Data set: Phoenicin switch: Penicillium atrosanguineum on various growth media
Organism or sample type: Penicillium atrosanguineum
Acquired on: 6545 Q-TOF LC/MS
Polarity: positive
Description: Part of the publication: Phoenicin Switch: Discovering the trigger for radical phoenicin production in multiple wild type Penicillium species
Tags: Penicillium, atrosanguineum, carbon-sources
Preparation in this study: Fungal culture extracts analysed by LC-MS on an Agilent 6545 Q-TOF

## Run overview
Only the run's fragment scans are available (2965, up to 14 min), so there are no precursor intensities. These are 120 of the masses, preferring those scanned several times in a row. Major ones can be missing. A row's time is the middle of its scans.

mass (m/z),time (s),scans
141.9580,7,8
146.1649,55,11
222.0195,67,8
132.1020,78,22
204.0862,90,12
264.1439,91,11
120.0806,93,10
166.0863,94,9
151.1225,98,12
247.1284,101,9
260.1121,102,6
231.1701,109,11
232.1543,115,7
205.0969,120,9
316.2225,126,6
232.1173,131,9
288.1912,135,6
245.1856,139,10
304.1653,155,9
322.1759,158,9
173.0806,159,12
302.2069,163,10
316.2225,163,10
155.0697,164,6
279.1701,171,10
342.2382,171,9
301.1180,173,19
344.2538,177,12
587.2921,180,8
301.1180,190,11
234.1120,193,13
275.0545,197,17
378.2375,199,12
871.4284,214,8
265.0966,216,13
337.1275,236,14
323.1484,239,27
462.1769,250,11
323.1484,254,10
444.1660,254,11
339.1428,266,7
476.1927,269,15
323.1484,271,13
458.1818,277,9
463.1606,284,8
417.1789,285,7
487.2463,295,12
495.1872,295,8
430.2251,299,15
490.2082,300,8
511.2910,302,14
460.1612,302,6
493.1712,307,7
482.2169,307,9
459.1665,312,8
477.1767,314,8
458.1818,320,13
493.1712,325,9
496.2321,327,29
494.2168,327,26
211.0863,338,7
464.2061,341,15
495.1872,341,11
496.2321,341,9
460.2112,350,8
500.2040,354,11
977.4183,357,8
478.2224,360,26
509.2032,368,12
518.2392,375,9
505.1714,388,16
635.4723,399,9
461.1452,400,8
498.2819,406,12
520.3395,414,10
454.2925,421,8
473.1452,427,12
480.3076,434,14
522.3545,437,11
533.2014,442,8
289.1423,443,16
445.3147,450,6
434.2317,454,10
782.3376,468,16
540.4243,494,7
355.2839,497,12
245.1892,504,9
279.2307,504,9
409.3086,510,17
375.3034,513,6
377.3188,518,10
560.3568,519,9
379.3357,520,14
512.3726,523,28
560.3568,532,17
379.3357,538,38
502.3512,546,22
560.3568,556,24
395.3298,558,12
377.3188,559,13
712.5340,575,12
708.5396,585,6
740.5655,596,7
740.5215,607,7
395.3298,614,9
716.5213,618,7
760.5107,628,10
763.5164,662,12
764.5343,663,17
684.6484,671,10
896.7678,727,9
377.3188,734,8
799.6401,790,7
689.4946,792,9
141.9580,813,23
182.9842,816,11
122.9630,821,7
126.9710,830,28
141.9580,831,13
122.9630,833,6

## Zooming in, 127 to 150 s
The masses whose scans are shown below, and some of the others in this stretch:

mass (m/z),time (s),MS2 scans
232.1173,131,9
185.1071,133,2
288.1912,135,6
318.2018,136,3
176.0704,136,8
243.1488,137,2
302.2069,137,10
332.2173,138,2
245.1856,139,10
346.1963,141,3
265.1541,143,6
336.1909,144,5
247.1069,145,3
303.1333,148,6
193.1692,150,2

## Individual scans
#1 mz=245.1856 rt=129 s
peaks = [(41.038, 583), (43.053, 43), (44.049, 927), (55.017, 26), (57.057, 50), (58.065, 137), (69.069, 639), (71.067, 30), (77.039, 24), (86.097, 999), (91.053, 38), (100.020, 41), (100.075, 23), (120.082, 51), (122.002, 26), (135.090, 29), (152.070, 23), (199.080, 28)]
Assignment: Ion C12H25N2O3+, likely [M+H]+ of C12H24N2O3; structure open. Likely class: Carboxylic acids and derivatives.
Assigned peaks: 41.038 = C3H5+; 43.053 = C3H7+; 44.049 = C2H6N+; 58.065 = C3H8N+; 69.069 = C5H9+; 86.097 = C5H12N+

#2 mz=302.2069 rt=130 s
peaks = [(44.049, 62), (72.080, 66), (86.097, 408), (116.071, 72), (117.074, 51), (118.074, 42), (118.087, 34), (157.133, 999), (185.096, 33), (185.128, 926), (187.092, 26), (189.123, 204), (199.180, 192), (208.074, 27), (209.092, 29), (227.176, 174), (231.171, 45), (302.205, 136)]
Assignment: [M+H]+ of C14H27N3O4; a weak lead is Ala-Ile-Val, CCC(C)C(NC(=O)C(C)N)C(=O)NC(C(=O)O)C(C)C or something close to it.
Assigned peaks: 44.049 = C2H6N+; 86.097 = C5H12N+; 116.071 = C5H10NO2+; 157.133 = C8H17N2O+; 185.128 = C9H17N2O2+; 189.123 = C8H17N2O3+; 199.180 = C11H23N2O+; 227.176 = C12H23N2O2+ (C2H5NO2 lost); 231.171 = C11H23N2O3+ (C3H5NO lost); 302.205 = precursor

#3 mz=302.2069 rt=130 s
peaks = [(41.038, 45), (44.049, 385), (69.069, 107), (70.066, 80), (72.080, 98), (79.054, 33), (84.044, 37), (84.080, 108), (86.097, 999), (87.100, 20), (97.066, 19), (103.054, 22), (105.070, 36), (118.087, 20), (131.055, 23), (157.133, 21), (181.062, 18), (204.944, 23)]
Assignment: Ion C14H28N3O4+, likely [M+H]+ of C14H27N3O4; structure open.
Assigned peaks: 41.038 = C3H5+; 44.049 = C2H6N+; 69.069 = C5H9+; 70.066 = C4H8N+; 72.080 = C4H10N+; 84.080 = C5H10N+; 86.097 = C5H12N+
Candidates for C14H27N3O4 [M+H]+, with the chance of each: Ile-Ala-Val, CCC(C)C(N)C(=O)NC(C)C(=O)NC(C(=O)O)C(C)C, p=0.08; Leu-Ala-Val, CC(C)CC(N)C(=O)NC(C)C(=O)NC(C(=O)O)C(C)C, p=0.06; Ile-Gly-Ile, CCC(C)C(N)C(=O)NCC(=O)NC(C(=O)O)C(C)CC, p=0.05; Ala-Ile-Val, CCC(C)C(NC(=O)C(C)N)C(=O)NC(C(=O)O)C(C)C, p=0.04; other, p=0.77

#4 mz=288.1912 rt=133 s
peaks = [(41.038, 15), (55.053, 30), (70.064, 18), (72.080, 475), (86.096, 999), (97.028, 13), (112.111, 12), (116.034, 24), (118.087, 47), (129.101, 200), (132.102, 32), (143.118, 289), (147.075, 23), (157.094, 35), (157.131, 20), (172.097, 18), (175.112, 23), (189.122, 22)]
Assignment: [M+H]+ of C13H25N3O4; a weak lead is Ile-Gly-Val, CCC(C)C(N)C(=O)NCC(=O)NC(C(=O)O)C(C)C or something close to it. Likely class: Polypeptides.
Assigned peaks: 72.080 = C4H10N+; 86.096 = C5H12N+; 118.087 = C5H12NO2+; 129.101 = C6H13N2O+; 143.118 = C7H15N2O+

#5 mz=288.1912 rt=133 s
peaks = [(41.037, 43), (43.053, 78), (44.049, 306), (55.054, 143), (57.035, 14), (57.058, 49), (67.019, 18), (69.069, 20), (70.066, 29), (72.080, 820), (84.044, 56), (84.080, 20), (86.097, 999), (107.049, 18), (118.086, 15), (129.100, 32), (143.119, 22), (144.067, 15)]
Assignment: Ion C13H26N3O4+, likely [M+H]+ of C13H25N3O4; structure open. A better scan would help confirm this.
Assigned peaks: 43.053 = C3H7+; 44.049 = C2H6N+; 55.054 = C4H7+; 72.080 = C4H10N+; 84.044 = C4H6NO+; 86.097 = C5H12N+
Candidates for C13H25N3O4 [M+H]+, with the chance of each: Val-Gly-Ile, CCC(C)C(NC(=O)CNC(=O)C(N)C(C)C)C(=O)O, p=0.23; Val-Ala-Val, CC(NC(=O)C(N)C(C)C)C(=O)NC(C(=O)O)C(C)C, p=0.07; Ile-Val-Gly, CCC(C)C(N)C(=O)NC(C(=O)NCC(=O)O)C(C)C, p=0.04; Val-Ile-Gly, CCC(C)C(NC(=O)C(N)C(C)C)C(=O)NCC(=O)O, p=0.04; other, p=0.62

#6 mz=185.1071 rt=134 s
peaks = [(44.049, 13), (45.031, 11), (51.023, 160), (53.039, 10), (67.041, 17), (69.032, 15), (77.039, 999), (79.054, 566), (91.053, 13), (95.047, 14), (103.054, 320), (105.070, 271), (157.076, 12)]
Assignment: Ion C12H13N2+, likely [M]+ of C12H13N2; structure open.
Assigned peaks: 51.023 = C4H3+; 77.039 = C6H5+; 79.054 = C6H7+; 103.054 = C8H7+ (C4H6N2 lost); 105.070 = C8H9+ (C4H4N2 lost)
Candidates for C12H13N2 [M]+, with the chance of each: 1-[(3-methylphenyl)methyl]pyrazin-1-ium, Cc1cccc(C[n+]2ccncc2)c1, p=0.22; 1-(2-phenylethyl)pyrazin-1-ium, c1ccc(CC[n+]2ccncc2)cc1, p=0.13; 1-[(2-methylphenyl)methyl]pyrazin-1-ium, Cc1ccccc1C[n+]1ccncc1, p=0.09; 1-[(4-methylphenyl)methyl]pyrazin-1-ium, Cc1ccc(C[n+]2ccncc2)cc1, p=0.05; other, p=0.51

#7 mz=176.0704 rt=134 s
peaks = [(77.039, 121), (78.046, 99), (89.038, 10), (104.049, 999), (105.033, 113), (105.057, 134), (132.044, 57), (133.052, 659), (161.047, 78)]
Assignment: Ion C10H10NO2+, likely [M+H]+ of C10H9NO2; structure open.
Assigned peaks: 77.039 = C6H5+ (C4H5NO2 lost); 104.049 = C7H6N+ (C3H4O2 lost); 105.033 = C7H5O+ (C3H5NO lost); 105.057 = C7H7N+•; 132.044 = C8H6NO+ (C2H4O lost); 133.052 = C8H7NO+•

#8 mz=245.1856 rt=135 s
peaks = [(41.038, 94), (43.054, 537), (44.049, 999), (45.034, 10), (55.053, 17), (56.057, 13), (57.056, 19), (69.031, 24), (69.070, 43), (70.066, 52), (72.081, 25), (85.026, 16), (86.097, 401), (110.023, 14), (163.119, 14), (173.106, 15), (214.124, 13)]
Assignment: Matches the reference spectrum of Leucylleucine. Formula C12H24N2O3, ion [M+H]+, structure CC(C)CC(N)C(O)=NC(CC(C)C)C(=O)O. Stereochemistry is not determined. Belongs to Organic acids and derivatives > Carboxylic acids and derivatives.
Assigned peaks: 41.038 = C3H5+; 43.054 = C3H7+; 44.049 = C2H6N+; 69.070 = C5H9+; 86.097 = C5H12N+

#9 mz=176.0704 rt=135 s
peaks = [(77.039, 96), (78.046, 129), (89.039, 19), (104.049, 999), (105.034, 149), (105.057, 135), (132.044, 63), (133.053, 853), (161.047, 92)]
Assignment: Ion C10H10NO2+, likely [M+H]+ of C10H9NO2; structure open.
Assigned peaks: 77.039 = C6H5+ (C4H5NO2 lost); 78.046 = C6H6+•; 104.049 = C7H6N+ (C3H4O2 lost); 105.034 = C7H5O+ (C3H5NO lost); 105.057 = C7H7N+•; 132.044 = C8H6NO+ (C2H4O lost); 133.053 = C8H7NO+•

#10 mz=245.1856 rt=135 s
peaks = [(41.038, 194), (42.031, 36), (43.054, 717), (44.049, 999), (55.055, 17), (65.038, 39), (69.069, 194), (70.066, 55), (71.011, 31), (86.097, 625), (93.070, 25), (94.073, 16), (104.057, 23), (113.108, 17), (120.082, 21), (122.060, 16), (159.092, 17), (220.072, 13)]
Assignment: Leucylleucine, C12H24N2O3, [M+H]+, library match (level 2). SMILES CC(C)CC(N)C(O)=NC(CC(C)C)C(=O)O Stereochemistry is not determined. Compound class: Organic acids and derivatives > Carboxylic acids and derivatives.
Assigned peaks: 41.038 = C3H5+; 43.054 = C3H7+; 44.049 = C2H6N+; 69.069 = C5H9+; 86.097 = C5H12N+

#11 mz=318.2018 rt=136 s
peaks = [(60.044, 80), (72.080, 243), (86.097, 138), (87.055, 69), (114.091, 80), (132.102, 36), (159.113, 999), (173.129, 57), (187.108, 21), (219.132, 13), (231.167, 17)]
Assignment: Ion C14H28N3O5+, likely [M+H]+ of C14H27N3O5; structure open. Likely class: Carboxylic acids and derivatives.
Assigned peaks: 60.044 = C2H6NO+; 72.080 = C4H10N+; 86.097 = C5H12N+; 87.055 = C3H7N2O+; 114.091 = C6H12NO+; 159.113 = C7H15N2O2+; 173.129 = C8H17N2O2+
Candidates for C14H27N3O5 [M+H]+, with the chance of each: Ser-Val-Leu, CC(C)CC(NC(=O)C(NC(=O)C(N)CO)C(C)C)C(=O)O, p=0.15; Ser-Val-Ile, CCC(C)C(NC(=O)C(NC(=O)C(N)CO)C(C)C)C(=O)O, p=0.12; other, p=0.73

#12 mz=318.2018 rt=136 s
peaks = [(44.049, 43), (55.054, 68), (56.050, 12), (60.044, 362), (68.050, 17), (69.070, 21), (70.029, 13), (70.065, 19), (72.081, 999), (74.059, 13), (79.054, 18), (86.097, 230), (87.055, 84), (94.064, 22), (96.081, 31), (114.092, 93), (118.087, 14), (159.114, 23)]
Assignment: Ion C14H28N3O5+, likely [M+H]+ of C14H27N3O5; structure open. Likely class: Carboxylic acids and derivatives.
Assigned peaks: 44.049 = C2H6N+; 55.054 = C4H7+; 60.044 = C2H6NO+; 72.081 = C4H10N+; 86.097 = C5H12N+; 87.055 = C3H7N2O+; 114.092 = C6H12NO+
Candidates for C14H27N3O5 [M+H]+, with the chance of each: Ser-Val-Leu, CC(C)CC(NC(=O)C(NC(=O)C(N)CO)C(C)C)C(=O)O, p=0.12; Ser-Leu-Val, CC(C)CC(NC(=O)C(N)CO)C(=O)NC(C(=O)O)C(C)C, p=0.06; Ser-Val-Ile, CCC(C)C(NC(=O)C(NC(=O)C(N)CO)C(C)C)C(=O)O, p=0.04; other, p=0.78

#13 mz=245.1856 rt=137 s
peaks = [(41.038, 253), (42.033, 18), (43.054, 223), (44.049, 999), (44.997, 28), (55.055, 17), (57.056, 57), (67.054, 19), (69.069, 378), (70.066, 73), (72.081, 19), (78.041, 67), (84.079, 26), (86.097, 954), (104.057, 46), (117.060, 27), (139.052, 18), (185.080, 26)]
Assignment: Ion C12H25N2O3+, likely [M+H]+ of C12H24N2O3; structure open. Likely class: Carboxylic acids and derivatives.
Assigned peaks: 41.038 = C3H5+; 43.054 = C3H7+; 44.049 = C2H6N+; 69.069 = C5H9+; 86.097 = C5H12N+

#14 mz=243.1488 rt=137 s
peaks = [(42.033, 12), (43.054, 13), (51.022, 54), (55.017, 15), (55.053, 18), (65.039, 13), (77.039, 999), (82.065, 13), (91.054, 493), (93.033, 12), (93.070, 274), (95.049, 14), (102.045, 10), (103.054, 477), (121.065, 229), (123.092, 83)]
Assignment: Ion formula C15H19N2O+; adduct and structure open. A better scan would help confirm this.
Assigned peaks: 51.022 = C4H3+; 77.039 = C6H5+; 91.054 = C7H7+; 93.070 = C7H9+; 103.054 = C8H7+; 121.065 = C8H9O+; 123.092 = C7H11N2+

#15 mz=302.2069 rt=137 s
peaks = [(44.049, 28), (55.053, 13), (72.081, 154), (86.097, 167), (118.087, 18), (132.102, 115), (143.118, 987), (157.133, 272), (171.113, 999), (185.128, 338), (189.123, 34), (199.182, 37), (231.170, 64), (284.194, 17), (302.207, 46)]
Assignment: Ion C14H28N3O4+, likely [M+H]+ of C14H27N3O4; structure open.
Assigned peaks: 72.081 = C4H10N+; 86.097 = C5H12N+; 132.102 = C6H14NO2+; 143.118 = C7H15N2O+; 157.133 = C8H17N2O+; 171.113 = C8H15N2O2+; 185.128 = C9H17N2O2+; 231.170 = C11H23N2O3+ (C3H5NO lost); 302.207 = precursor
Candidates for C14H27N3O4 [M+H]+, with the chance of each: Ala-Val-Leu, CC(C)CC(NC(=O)C(NC(=O)C(C)N)C(C)C)C(=O)O, p=0.09; Ala-Val-Ile, CCC(C)C(NC(=O)C(NC(=O)C(C)N)C(C)C)C(=O)O, p=0.06; other, p=0.85

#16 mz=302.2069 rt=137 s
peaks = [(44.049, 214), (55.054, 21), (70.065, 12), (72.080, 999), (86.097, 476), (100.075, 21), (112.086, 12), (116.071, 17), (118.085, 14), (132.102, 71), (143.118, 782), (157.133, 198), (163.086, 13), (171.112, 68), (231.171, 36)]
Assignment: Ion C14H28N3O4+, likely [M+H]+ of C14H27N3O4; structure open.
Assigned peaks: 44.049 = C2H6N+; 72.080 = C4H10N+; 86.097 = C5H12N+; 132.102 = C6H14NO2+; 143.118 = C7H15N2O+; 157.133 = C8H17N2O+; 171.112 = C8H15N2O2+
Candidates for C14H27N3O4 [M+H]+, with the chance of each: Ala-Val-Ile, CCC(C)C(NC(=O)C(NC(=O)C(C)N)C(C)C)C(=O)O, p=0.17; Ala-Val-Leu, CC(C)CC(NC(=O)C(NC(=O)C(C)N)C(C)C)C(=O)O, p=0.12; other, p=0.71

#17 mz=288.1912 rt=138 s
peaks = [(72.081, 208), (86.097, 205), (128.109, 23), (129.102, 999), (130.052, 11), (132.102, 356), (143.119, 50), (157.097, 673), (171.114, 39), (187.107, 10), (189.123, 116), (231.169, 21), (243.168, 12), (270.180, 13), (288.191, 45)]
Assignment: Ion C13H26N3O4+, likely [M+H]+ of C13H25N3O4; structure open. Likely class: Carboxylic acids and derivatives.
Assigned peaks: 72.081 = C4H10N+; 86.097 = C5H12N+; 129.102 = C6H13N2O+; 132.102 = C6H14NO2+; 143.119 = C7H15N2O+; 157.097 = C7H13N2O2+; 189.123 = C8H17N2O3+ (C5H9NO lost); 288.191 = precursor
Candidates for C13H25N3O4 [M+H]+, with the chance of each: Gly-Val-Leu, CC(C)CC(NC(=O)C(NC(=O)CN)C(C)C)C(=O)O, p=0.32; Gly-Val-Ile, CCC(C)C(NC(=O)C(NC(=O)CN)C(C)C)C(=O)O, p=0.07; other, p=0.61

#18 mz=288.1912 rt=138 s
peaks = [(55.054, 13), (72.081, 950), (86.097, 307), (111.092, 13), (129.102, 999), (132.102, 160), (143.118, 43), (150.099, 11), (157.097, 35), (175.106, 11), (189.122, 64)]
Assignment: Ion C13H26N3O4+, likely [M+H]+ of C13H25N3O4; structure open. Likely class: Carboxylic acids and derivatives.
Assigned peaks: 72.081 = C4H10N+; 86.097 = C5H12N+; 129.102 = C6H13N2O+; 132.102 = C6H14NO2+; 143.118 = C7H15N2O+; 189.122 = C8H17N2O3+ (C5H9NO lost)
Candidates for C13H25N3O4 [M+H]+, with the chance of each: Gly-Val-Leu, CC(C)CC(NC(=O)C(NC(=O)CN)C(C)C)C(=O)O, p=0.32; Gly-Val-Ile, CCC(C)C(NC(=O)C(NC(=O)CN)C(C)C)C(=O)O, p=0.07; other, p=0.61

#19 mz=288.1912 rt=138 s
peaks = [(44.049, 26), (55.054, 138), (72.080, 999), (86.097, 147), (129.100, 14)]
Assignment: Ion C13H26N3O4+, likely [M+H]+ of C13H25N3O4; structure open.
Assigned peaks: 55.054 = C4H7+; 72.080 = C4H10N+; 86.097 = C5H12N+
Candidates for C13H25N3O4 [M+H]+, with the chance of each: Val-Gly-Ile, CCC(C)C(NC(=O)CNC(=O)C(N)C(C)C)C(=O)O, p=0.26; Val-Ala-Val, CC(NC(=O)C(N)C(C)C)C(=O)NC(C(=O)O)C(C)C, p=0.08; Ile-Val-Gly, CCC(C)C(N)C(=O)NC(C(=O)NCC(=O)O)C(C)C, p=0.04; Val-Ile-Gly, CCC(C)C(NC(=O)C(N)C(C)C)C(=O)NCC(=O)O, p=0.04; other, p=0.58

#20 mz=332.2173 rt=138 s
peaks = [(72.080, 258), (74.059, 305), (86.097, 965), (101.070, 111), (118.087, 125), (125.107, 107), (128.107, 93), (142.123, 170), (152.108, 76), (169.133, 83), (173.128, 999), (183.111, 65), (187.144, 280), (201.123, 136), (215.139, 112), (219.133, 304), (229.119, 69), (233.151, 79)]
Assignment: Ion C15H30N3O5+, likely [M+H]+ of C15H29N3O5; structure open.
Assigned peaks: 72.080 = C4H10N+; 74.059 = C3H8NO+; 86.097 = C5H12N+; 101.070 = C4H9N2O+; 118.087 = C5H12NO2+; 125.107 = C7H13N2+; 128.107 = C7H14NO+; 142.123 = C8H16NO+; 169.133 = C9H17N2O+; 173.128 = C8H17N2O2+; 187.144 = C9H19N2O2+; 201.123 = C9H17N2O3+; 215.139 = C10H19N2O3+; 219.133 = C9H19N2O4+; 229.119 = C10H17N2O4+
Candidates for C15H29N3O5 [M+H]+, with the chance of each: Leu-Thr-Val, CC(C)CC(N)C(=O)NC(C(=O)NC(C(=O)O)C(C)C)C(C)O, p=0.06; Ile-Thr-Val, CCC(C)C(N)C(=O)NC(C(=O)NC(C(=O)O)C(C)C)C(C)O, p=0.04; other, p=0.90

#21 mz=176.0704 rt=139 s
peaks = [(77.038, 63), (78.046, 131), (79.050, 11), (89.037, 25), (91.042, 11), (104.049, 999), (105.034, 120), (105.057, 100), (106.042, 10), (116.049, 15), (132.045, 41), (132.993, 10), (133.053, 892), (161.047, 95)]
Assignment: Ion C10H10NO2+, likely [M+H]+ of C10H9NO2; structure open.
Assigned peaks: 77.038 = C6H5+ (C4H5NO2 lost); 78.046 = C6H6+•; 104.049 = C7H6N+ (C3H4O2 lost); 105.034 = C7H5O+ (C3H5NO lost); 105.057 = C7H7N+•; 132.045 = C8H6NO+ (C2H4O lost); 133.053 = C8H7NO+•

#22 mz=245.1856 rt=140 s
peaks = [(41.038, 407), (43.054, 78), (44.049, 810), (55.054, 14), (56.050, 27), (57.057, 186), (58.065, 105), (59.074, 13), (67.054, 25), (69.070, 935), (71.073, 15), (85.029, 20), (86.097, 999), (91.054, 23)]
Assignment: Ion C12H25N2O3+, likely [M+H]+ of C12H24N2O3; structure open. Likely class: Carboxylic acids and derivatives.
Assigned peaks: 41.038 = C3H5+; 43.054 = C3H7+; 44.049 = C2H6N+; 58.065 = C3H8N+; 69.070 = C5H9+; 86.097 = C5H12N+

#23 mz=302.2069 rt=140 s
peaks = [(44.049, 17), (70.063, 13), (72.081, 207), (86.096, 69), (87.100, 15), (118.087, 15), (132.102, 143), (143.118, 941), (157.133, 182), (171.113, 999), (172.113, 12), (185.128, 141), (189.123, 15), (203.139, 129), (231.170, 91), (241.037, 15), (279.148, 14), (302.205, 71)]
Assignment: Ion C14H28N3O4+, likely [M+H]+ of C14H27N3O4; structure open. Likely class: Polypeptides.
Assigned peaks: 72.081 = C4H10N+; 86.096 = C5H12N+; 132.102 = C6H14NO2+; 143.118 = C7H15N2O+; 157.133 = C8H17N2O+; 171.113 = C8H15N2O2+; 185.128 = C9H17N2O2+; 203.139 = C9H19N2O3+ (C5H9NO lost); 231.170 = C11H23N2O3+ (C3H5NO lost); 302.205 = precursor
Candidates for C14H27N3O4 [M+H]+, with the chance of each: Val-Ala-Ile, CCC(C)C(NC(=O)C(C)NC(=O)C(N)C(C)C)C(=O)O, p=0.12; Val-Ala-Leu, CC(C)CC(NC(=O)C(C)NC(=O)C(N)C(C)C)C(=O)O, p=0.09; other, p=0.79

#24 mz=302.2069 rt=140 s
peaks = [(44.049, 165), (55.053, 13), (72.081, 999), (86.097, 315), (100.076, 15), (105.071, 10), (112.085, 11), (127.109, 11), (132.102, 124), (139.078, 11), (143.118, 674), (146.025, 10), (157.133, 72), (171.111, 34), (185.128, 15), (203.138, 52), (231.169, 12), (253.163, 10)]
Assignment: Ion C14H28N3O4+, likely [M+H]+ of C14H27N3O4; structure open.
Assigned peaks: 44.049 = C2H6N+; 72.081 = C4H10N+; 86.097 = C5H12N+; 132.102 = C6H14NO2+; 143.118 = C7H15N2O+; 157.133 = C8H17N2O+; 203.138 = C9H19N2O3+ (C5H9NO lost)
Candidates for C14H27N3O4 [M+H]+, with the chance of each: Ala-Val-Ile, CCC(C)C(NC(=O)C(NC(=O)C(C)N)C(C)C)C(=O)O, p=0.17; Ala-Val-Leu, CC(C)CC(NC(=O)C(NC(=O)C(C)N)C(C)C)C(=O)O, p=0.12; other, p=0.71

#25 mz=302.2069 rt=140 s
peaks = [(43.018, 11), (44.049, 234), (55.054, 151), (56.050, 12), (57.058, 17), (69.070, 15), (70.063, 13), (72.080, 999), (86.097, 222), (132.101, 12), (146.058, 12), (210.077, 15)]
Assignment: Ion C14H28N3O4+, likely [M+H]+ of C14H27N3O4; structure open. A better scan would help confirm this.
Assigned peaks: 44.049 = C2H6N+; 55.054 = C4H7+; 72.080 = C4H10N+; 86.097 = C5H12N+
Candidates for C14H27N3O4 [M+H]+, with the chance of each: CC(C)CC(N)C(=O)NCC(=O)NC(CC(C)C)C(=O)O, p=0.05; Gly-Leu-Leu, CC(C)CC(NC(=O)C(CC(C)C)NC(=O)CN)C(=O)O, p=0.04; Gly-Leu-Ile, CCC(C)C(NC(=O)C(CC(C)C)NC(=O)CN)C(=O)O, p=0.04; Gly-Ile-Leu, CCC(C)C(NC(=O)CN)C(=O)NC(CC(C)C)C(=O)O, p=0.03; other, p=0.84

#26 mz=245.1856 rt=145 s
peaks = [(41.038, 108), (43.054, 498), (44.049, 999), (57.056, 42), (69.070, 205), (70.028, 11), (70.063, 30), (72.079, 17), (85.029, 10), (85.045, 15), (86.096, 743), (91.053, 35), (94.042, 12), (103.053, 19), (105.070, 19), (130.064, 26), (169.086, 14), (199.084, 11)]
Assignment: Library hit: Leucylleucine; C12H24N2O3; [M+H]+; CC(C)CC(N)C(O)=NC(CC(C)C)C(=O)O. No standard was run, so an isomer is possible. Compound class: Organic acids and derivatives / Carboxylic acids and derivatives.
Assigned peaks: 41.038 = C3H5+; 43.054 = C3H7+; 44.049 = C2H6N+; 69.070 = C5H9+; 86.096 = C5H12N+

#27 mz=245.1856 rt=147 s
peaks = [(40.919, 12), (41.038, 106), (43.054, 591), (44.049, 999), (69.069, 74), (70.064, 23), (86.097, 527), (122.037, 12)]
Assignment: C12H24N2O3, seen as [M+H]+. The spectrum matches Leucylleucine, CC(C)CC(N)C(O)=NC(CC(C)C)C(=O)O (MSI level 2). Regioisomers cannot be ruled out by MS2. Belongs to Organic acids and derivatives > Carboxylic acids and derivatives.
Assigned peaks: 41.038 = C3H5+; 43.054 = C3H7+; 44.049 = C2H6N+; 69.069 = C5H9+; 86.097 = C5H12N+

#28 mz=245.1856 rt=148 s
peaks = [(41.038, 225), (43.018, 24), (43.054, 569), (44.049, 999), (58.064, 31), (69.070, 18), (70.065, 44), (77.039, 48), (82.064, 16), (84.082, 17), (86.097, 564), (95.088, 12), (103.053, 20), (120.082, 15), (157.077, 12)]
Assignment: [M+H]+ of Leucylleucine (C12H24N2O3); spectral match. CC(C)CC(N)C(O)=NC(CC(C)C)C(=O)O A positional isomer or stereoisomer could give the same spectrum. Belongs to Organic acids and derivatives > Carboxylic acids and derivatives.
Assigned peaks: 41.038 = C3H5+; 43.054 = C3H7+; 44.049 = C2H6N+; 69.070 = C5H9+; 86.097 = C5H12N+

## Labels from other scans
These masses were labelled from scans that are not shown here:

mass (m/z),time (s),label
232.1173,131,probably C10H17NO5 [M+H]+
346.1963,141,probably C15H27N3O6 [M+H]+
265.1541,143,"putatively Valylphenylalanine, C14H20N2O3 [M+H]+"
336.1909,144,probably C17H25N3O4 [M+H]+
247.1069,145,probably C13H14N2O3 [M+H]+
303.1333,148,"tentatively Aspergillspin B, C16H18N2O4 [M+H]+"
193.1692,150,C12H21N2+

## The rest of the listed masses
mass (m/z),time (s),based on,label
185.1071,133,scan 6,probably C12H13N2 [M]+
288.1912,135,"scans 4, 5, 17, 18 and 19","tentatively Ile-Gly-Val or an isomer, C13H25N3O4 [M+H]+"
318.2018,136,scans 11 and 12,probably C14H27N3O5 [M+H]+
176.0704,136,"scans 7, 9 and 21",probably C10H9NO2 [M+H]+
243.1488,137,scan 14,probably C15H19N2O+
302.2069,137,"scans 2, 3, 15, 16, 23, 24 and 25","tentatively Ala-Ile-Val or an isomer, C14H27N3O4 [M+H]+"
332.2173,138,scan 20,probably C15H29N3O5 [M+H]+
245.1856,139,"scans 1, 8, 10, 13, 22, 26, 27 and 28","putatively Leucylleucine or an isomer, C12H24N2O3 [M+H]+"